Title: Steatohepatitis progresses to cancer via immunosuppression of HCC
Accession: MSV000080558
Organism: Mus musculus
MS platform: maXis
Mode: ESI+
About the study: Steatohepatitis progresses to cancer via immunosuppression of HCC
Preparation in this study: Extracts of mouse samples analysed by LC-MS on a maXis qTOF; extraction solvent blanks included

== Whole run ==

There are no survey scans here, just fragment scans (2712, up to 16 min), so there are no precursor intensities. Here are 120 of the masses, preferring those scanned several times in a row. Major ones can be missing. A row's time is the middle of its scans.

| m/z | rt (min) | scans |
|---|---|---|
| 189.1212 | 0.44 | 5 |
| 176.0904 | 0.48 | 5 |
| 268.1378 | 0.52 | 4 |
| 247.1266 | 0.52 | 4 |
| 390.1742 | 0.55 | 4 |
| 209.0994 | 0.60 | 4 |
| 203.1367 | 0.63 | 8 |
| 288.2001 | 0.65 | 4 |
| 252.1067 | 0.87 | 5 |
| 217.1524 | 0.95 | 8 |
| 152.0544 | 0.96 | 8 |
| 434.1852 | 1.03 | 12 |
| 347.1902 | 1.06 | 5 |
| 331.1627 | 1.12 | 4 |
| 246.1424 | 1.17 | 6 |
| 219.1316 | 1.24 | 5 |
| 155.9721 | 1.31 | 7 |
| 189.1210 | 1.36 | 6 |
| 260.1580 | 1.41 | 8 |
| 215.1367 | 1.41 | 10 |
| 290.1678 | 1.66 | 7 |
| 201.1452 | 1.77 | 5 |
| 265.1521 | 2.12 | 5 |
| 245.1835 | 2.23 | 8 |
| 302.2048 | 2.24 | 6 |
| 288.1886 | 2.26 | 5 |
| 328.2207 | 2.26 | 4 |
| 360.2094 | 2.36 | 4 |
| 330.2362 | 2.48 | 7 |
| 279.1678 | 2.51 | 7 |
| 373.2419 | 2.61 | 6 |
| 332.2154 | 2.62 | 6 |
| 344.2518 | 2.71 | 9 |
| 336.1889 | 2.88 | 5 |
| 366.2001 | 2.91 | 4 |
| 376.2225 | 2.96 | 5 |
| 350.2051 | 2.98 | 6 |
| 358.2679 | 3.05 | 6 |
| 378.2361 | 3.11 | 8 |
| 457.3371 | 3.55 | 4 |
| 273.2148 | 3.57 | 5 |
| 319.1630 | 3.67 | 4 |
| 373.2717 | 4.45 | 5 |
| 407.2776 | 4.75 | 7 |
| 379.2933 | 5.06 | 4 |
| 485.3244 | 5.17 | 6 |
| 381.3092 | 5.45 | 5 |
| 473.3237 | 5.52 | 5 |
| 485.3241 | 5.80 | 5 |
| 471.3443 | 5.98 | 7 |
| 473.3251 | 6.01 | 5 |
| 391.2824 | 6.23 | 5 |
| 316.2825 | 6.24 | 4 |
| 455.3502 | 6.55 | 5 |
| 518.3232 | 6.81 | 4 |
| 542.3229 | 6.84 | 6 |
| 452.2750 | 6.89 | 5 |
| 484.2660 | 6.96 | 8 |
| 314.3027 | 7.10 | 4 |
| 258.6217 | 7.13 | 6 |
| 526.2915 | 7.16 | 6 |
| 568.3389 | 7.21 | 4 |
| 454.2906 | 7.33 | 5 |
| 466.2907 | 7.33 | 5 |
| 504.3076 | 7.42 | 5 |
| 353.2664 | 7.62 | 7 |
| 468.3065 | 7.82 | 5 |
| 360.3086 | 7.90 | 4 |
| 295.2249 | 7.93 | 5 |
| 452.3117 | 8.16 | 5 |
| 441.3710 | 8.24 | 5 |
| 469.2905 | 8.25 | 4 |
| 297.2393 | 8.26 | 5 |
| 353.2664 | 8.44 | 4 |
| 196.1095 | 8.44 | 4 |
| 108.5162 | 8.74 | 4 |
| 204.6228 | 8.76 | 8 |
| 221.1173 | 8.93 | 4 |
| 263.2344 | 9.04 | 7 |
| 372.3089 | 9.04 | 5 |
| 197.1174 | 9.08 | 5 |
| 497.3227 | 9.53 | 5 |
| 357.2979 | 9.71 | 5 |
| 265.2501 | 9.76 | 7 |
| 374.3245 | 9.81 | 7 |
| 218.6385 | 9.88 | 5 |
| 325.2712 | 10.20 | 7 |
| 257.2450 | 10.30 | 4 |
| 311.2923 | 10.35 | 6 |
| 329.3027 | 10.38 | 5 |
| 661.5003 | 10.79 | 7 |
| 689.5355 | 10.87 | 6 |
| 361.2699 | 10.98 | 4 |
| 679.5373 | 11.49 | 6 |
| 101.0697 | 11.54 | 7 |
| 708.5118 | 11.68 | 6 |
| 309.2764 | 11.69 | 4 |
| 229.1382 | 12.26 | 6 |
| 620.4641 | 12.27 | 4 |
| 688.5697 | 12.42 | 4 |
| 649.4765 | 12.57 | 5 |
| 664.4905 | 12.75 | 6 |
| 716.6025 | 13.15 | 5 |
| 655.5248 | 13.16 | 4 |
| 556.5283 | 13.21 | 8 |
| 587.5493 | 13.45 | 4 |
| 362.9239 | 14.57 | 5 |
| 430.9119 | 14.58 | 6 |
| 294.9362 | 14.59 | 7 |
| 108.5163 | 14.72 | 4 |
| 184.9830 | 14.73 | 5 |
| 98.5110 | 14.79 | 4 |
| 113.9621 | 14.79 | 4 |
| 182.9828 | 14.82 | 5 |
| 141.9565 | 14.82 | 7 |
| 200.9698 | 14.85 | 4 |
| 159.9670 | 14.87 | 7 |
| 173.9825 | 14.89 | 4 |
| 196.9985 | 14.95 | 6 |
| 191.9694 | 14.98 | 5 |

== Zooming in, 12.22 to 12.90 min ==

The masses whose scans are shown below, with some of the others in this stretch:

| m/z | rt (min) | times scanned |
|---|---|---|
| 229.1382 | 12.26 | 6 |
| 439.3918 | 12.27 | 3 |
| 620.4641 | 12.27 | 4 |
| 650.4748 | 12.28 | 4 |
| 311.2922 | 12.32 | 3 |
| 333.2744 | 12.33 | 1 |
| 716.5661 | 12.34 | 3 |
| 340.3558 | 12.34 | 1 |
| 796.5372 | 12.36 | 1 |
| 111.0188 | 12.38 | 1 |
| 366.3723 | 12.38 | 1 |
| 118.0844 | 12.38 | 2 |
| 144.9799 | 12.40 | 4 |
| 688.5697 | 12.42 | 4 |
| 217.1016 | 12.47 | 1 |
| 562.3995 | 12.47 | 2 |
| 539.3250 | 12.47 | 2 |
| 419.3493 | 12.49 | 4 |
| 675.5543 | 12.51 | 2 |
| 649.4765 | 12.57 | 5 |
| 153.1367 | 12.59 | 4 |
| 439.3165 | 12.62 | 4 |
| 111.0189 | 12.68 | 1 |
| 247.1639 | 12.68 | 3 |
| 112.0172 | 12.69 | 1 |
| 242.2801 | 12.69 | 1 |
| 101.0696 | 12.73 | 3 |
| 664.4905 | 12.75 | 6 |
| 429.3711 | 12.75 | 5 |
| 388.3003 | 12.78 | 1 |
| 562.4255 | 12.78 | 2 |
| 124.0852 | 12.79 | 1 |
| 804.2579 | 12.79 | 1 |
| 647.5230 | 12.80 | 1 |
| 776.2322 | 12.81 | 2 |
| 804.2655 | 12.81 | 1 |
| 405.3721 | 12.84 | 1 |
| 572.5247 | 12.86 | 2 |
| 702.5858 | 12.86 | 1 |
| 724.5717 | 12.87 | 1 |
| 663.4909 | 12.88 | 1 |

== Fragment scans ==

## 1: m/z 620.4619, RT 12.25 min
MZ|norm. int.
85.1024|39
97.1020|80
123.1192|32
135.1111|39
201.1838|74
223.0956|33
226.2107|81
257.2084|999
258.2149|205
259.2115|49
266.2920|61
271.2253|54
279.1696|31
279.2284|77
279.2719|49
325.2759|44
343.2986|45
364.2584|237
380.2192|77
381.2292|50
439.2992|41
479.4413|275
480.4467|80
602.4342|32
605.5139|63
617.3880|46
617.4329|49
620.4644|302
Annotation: C33H67NO7P+; most likely C33H66NO7P as [M+H]+. No structure assigned. (p = 0.94). Class: Glycerophospholipids.
Peak assignments:
201.1838 = C12H25O2+
257.2084 = C15H29O3+
271.2253 = C16H31O3+
279.2284 = C18H31O2+
364.2584 = C18H39NO4P+
380.2192 = C17H35NO6P+
479.4413 = C31H59O3+
620.4644 = C33H67NO7P+ (precursor)

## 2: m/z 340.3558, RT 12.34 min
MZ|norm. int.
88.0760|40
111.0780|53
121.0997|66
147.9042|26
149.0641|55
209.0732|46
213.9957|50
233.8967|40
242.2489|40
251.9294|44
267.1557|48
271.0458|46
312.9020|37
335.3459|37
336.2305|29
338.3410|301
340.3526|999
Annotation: Ion formula C22H46NO+; adduct and structure open. This scan alone may not settle the call.

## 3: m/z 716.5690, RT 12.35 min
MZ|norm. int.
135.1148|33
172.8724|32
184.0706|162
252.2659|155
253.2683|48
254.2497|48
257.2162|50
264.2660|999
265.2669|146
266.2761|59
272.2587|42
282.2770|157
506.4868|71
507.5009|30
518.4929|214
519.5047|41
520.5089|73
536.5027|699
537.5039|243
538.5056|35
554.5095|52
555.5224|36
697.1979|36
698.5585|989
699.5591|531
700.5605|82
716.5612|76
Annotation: C40H78NO9+; most likely C40H77NO9 as [M+H]+. No structure assigned. (p = 0.95). Class: Sphingolipids.
Peak assignments:
252.2659 = C17H34N+
264.2660 = C18H34N+
282.2770 = C18H36NO+
506.4868 = C33H64NO2+
518.4929 = C34H64NO2+
519.5047 = C35H67O2+
520.5089 = C34H66NO2+
536.5027 = C34H66NO3+
554.5095 = C34H68NO4+
716.5612 = C40H78NO9+ (precursor)

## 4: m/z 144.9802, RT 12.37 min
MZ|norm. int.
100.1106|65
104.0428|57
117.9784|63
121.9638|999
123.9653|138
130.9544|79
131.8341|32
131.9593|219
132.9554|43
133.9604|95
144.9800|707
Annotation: Reads as inorganic or metal-containing ion. (p = 0.80)

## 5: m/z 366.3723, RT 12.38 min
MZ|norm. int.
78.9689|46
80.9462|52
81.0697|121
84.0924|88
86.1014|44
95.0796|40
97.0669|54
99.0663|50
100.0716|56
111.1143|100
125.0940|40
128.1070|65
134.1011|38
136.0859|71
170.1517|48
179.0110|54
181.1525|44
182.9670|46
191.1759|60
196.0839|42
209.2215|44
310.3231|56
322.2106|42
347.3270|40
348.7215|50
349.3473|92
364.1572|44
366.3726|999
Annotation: Ion formula C24H48NO+; adduct and structure open. This scan alone may not settle the call.

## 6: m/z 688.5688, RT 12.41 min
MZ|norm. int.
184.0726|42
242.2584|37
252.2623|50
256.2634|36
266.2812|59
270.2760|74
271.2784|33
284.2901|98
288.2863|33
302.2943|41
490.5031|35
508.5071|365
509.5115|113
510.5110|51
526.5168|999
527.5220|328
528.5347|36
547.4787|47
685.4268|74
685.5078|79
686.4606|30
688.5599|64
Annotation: C39H78NO8+; most likely C39H77NO8 as [M+H]+. No structure assigned. (p = 0.93). Class: Sphingolipids.
Peak assignments:
266.2812 = C18H36N+
270.2760 = C17H36NO+
284.2901 = C18H38NO+
508.5071 = C33H66NO2+
526.5168 = C33H68NO3+
688.5599 = C39H78NO8+ (precursor)

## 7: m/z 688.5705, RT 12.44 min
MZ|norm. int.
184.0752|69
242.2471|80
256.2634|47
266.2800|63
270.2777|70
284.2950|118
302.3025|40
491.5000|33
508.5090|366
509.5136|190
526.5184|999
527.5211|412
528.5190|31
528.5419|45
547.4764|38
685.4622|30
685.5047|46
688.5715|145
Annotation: C39H78NO8+; most likely C39H77NO8 as [M+H]+. No structure assigned. (p = 0.95). Class: Sphingolipids.
Peak assignments:
184.0752 = C12H10NO+
242.2471 = C15H32NO+
256.2634 = C16H34NO+
266.2800 = C18H36N+
270.2777 = C17H36NO+
284.2950 = C18H38NO+
302.3025 = C18H40NO2+
508.5090 = C33H66NO2+
526.5184 = C33H68NO3+
528.5419 = C37H70N+
688.5715 = C39H78NO8+ (precursor)

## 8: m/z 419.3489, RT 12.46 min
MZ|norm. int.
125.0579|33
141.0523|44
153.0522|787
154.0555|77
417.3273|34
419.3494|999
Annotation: C27H47O3+; most likely C27H46O3 as [M+H]+. No structure assigned. This scan alone may not settle the call. (p = 0.76).
Peak assignments:
125.0579 = C7H9O2+
141.0523 = C7H9O3+
153.0522 = C8H9O3+
419.3494 = C27H47O3+ (precursor)

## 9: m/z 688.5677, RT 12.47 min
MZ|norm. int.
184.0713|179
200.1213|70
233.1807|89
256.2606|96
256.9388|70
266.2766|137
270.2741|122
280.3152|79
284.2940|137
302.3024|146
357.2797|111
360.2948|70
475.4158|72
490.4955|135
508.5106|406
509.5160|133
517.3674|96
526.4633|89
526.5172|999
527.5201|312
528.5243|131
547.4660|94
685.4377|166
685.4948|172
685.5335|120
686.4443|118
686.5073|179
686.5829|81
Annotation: Tentative composition C39H78NO8+.

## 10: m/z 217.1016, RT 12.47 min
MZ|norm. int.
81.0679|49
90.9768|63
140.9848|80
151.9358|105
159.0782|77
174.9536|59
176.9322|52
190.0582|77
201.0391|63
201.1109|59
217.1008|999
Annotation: Reads as inorganic or metal-containing ion. This scan alone may not settle the call. (p = 0.65)

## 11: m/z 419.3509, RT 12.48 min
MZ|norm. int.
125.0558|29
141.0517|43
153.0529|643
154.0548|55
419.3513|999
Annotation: C27H47O3+; most likely C27H46O3 as [M+H]+. No structure assigned. (p = 0.91).
Candidates for C27H46O3 [M+H]+, with the chance of each:
CCCCCCCCCCCCCCCCCCCCC1=CC(=O)C=C(OC)C1=O (in silico) (0.08)
COc1c(O)cc(O)cc1CCC(C)CCCC(C)CCCC(C)CCC=C(C)C (0.04)
other (0.88)
Peak assignments:
153.0529 = C8H9O3+
419.3513 = C27H47O3+ (precursor)

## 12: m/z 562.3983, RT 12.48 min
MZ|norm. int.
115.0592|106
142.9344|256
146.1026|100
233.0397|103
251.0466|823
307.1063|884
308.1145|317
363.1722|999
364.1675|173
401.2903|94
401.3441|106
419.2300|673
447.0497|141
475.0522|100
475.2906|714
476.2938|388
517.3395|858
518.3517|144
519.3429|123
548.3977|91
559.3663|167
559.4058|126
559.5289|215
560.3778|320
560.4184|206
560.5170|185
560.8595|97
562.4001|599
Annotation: Mass differences fit C2H7N to 517.3395.

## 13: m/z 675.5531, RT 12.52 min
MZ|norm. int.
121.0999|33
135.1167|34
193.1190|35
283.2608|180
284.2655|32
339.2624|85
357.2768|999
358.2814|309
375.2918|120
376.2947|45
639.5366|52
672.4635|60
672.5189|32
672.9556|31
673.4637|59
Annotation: C42H75O6+; most likely C42H74O6 as [M+H]+. No structure assigned. (p = 0.76).
Candidates for C42H74O6 [M+H]+, with the chance of each:
CCCCCCC(O)CCCCCCCCCCC(=O)OC1CCC2(C)C(CCC3C2CC(O)C2(C)C(C(C)CCC(=O)O)CCC32)C1 (in silico) (0.09)
CCCCCCC(O)CCCCCCCCCCC(=O)OC1CCC2(C)C(C1)CC(O)C1C2CCC2(C)C(C(C)CCC(=O)O)CCC12 (in silico) (0.06)
CCCCCCC(CCCCCCCCCCC(=O)O)OC(=O)CCC(C)C1CCC2C3CCC4CC(O)CCC4(C)C3CC(O)C12C (in silico) (0.03)
other (0.82)
Peak assignments:
283.2608 = C18H35O2+
339.2624 = C24H35O+
357.2768 = C24H37O2+

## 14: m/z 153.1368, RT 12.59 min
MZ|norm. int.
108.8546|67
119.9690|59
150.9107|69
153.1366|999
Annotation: Tentative composition C9H17N2+. This scan alone may not settle the call.

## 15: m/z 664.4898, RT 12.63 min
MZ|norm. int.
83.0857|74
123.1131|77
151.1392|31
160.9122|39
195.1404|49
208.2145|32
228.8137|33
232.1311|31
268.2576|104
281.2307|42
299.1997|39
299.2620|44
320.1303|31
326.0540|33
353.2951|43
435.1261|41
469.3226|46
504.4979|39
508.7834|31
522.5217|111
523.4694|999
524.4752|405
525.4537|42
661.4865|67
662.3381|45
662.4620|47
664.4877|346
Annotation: Fragments are those of a phosphatidylethanolamine. Mass fits PE 30:0, C35H70NO8P, as [M+H]+.
Peak assignments:
83.0857 = C6H11+
469.3226 = C23H50O7P+
522.5217 = C34H68NO2+
523.4694 = C33H63O4+
664.4877 = C35H71NO8P+ (precursor)

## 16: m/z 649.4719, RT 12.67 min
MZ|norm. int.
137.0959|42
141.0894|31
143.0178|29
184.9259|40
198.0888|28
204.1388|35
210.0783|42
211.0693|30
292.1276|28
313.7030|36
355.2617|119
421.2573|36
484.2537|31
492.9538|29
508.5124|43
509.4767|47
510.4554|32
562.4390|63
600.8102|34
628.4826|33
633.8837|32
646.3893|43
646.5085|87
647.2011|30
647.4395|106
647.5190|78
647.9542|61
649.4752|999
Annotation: Ion formula C35H66N2NaO7+; adduct and structure open. This ion alone may not settle the call.

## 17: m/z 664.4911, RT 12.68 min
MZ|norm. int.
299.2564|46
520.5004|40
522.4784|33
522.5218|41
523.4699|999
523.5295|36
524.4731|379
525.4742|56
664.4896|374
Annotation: phosphatidylethanolamine; PE 30:0; C35H70NO8P; [M+H]+.
Peak assignments:
299.2564 = C18H35O3+
522.5218 = C34H68NO2+
523.4699 = C33H63O4+
664.4896 = C35H71NO8P+ (precursor)

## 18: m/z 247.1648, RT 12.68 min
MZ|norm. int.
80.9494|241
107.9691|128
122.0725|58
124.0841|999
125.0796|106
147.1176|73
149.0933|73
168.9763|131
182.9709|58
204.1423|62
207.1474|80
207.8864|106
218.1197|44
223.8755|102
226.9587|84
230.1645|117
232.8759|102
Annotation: Tentative composition C12H19N6+. This scan alone may not settle the call. Some main peaks are unassigned, so the spectrum may be mixed.

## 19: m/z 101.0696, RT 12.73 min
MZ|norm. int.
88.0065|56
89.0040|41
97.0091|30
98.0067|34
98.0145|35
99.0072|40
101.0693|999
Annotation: Tentative composition C4H9N2O+. This scan alone may not settle the call.

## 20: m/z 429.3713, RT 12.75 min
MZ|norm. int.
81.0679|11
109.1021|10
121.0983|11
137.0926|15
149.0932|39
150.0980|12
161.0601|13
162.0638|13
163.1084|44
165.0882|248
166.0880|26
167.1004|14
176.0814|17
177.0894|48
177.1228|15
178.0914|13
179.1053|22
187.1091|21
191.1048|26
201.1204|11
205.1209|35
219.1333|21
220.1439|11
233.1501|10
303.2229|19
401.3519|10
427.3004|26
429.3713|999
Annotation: Ion formula C29H49O2+; adduct and structure open. (p = 0.98).
Candidates for C29H48O2 [M+H]+, with the chance of each:
Cc1c(C)c2c(c(C)c1O)CCC(C)(C=CCC(C)CCCC(C)CCCC(C)C)O2 (0.26)
other (0.74)
Peak assignments:
81.0679 = C6H9+
149.0932 = C10H13O+
165.0882 = C10H13O2+
177.0894 = C11H13O2+
179.1053 = C11H15O2+
187.1091 = C13H15O+
191.1048 = C12H15O2+
205.1209 = C13H17O2+
233.1501 = C15H21O2+
429.3713 = C29H49O2+ (precursor)

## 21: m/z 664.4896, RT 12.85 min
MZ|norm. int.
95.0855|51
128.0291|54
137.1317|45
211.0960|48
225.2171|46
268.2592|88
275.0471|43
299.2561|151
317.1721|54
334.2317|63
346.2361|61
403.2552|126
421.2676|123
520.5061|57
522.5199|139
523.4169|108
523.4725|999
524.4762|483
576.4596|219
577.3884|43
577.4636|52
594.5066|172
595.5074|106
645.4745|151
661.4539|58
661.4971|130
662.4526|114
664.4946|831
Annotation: Fragments are those of a phosphatidylethanolamine. Mass fits PE 30:0, C35H70NO8P, as [M+H]+.
Peak assignments:
95.0855 = C7H11+
137.1317 = C10H17+
211.0960 = C11H15O4+
225.2171 = C15H29O+
268.2592 = C17H34NO+
299.2561 = C18H35O3+
346.2361 = C21H32NO3+
403.2552 = C21H40O5P+
421.2676 = C21H42O6P+
520.5061 = C34H66NO2+
522.5199 = C34H68NO2+
576.4596 = C35H62NO5+

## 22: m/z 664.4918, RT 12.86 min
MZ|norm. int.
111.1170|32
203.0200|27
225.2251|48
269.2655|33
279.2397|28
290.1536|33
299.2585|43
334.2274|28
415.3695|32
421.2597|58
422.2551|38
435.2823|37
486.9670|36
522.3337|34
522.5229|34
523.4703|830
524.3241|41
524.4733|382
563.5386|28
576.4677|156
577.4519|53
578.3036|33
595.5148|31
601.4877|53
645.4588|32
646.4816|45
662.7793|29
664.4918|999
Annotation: Level 3: PE 30:0 | C35H70NO8P | [M+H]+.
Peak assignments:
435.2823 = C22H44O6P+
522.5229 = C34H68NO2+
523.4703 = C33H63O4+
576.4677 = C32H67NO5P+ (loss of C3H4O3)
577.4519 = C32H66O6P+ (loss of C3H5NO2)
664.4918 = C35H71NO8P+ (precursor)

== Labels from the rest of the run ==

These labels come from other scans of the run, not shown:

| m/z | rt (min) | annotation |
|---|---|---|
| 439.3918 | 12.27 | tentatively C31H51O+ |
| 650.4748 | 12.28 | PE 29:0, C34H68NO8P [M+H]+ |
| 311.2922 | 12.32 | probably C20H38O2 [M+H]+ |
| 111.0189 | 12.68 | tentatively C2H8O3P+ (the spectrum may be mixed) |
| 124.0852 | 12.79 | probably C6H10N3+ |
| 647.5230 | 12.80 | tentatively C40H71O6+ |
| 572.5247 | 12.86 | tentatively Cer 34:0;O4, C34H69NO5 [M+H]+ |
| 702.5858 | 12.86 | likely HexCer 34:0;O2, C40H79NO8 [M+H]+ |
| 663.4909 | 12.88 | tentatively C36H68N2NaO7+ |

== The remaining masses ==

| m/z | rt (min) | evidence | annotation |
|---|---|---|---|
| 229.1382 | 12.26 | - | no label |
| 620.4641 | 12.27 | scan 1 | probably C33H66NO7P [M+H]+ |
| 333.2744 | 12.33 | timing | probably [M+Na]+ of the molecule that gives 311.2922 (C20H38O2) |
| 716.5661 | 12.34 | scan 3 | probably C40H77NO9 [M+H]+ |
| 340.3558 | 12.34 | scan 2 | probably C22H46NO+ |
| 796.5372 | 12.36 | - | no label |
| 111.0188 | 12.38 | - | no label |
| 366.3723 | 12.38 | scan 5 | probably C24H48NO+ |
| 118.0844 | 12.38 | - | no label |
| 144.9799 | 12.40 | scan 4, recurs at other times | probably an inorganic or metal-containing ion (perhaps background, or a peak's tail) |
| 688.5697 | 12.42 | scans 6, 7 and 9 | probably C39H77NO8 [M+H]+ |
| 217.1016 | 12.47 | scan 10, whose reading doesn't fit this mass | no label |
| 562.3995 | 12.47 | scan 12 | no label |
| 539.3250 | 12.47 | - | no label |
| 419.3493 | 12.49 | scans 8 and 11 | probably C27H46O3 [M+H]+ |
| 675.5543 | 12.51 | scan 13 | probably C42H74O6 [M+H]+ |
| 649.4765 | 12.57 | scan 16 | probably C35H66N2NaO7+ |
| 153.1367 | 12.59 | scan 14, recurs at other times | tentatively C9H17N2+ (perhaps background, or a peak's tail) |
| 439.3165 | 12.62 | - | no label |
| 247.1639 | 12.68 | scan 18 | tentatively C12H19N6+ (the spectrum may be mixed) |
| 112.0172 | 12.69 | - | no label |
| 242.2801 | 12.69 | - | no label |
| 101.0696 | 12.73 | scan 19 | tentatively C4H9N2O+ |
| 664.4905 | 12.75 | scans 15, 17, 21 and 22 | PE 30:0, C35H70NO8P [M+H]+ |
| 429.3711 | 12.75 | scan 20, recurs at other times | C29H49O2+ (perhaps background, or a peak's tail) |
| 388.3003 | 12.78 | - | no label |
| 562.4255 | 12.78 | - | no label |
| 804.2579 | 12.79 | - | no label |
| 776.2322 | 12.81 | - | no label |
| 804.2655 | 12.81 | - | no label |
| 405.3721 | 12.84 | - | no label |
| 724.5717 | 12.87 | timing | probably [M+Na]+ of the molecule that gives 702.5858 (likely HexCer 34:0;O2) |

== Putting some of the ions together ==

- At 12.32 min, 2 masses probably come from one molecule, C20H38O2: 311.2922 [M+H]+ and 333.2744 [M+Na]+.
- At 12.86 min, 2 masses probably come from one molecule, likely HexCer 34:0;O2 (C40H79NO8): 702.5858 [M+H]+ and 724.5717 [M+Na]+.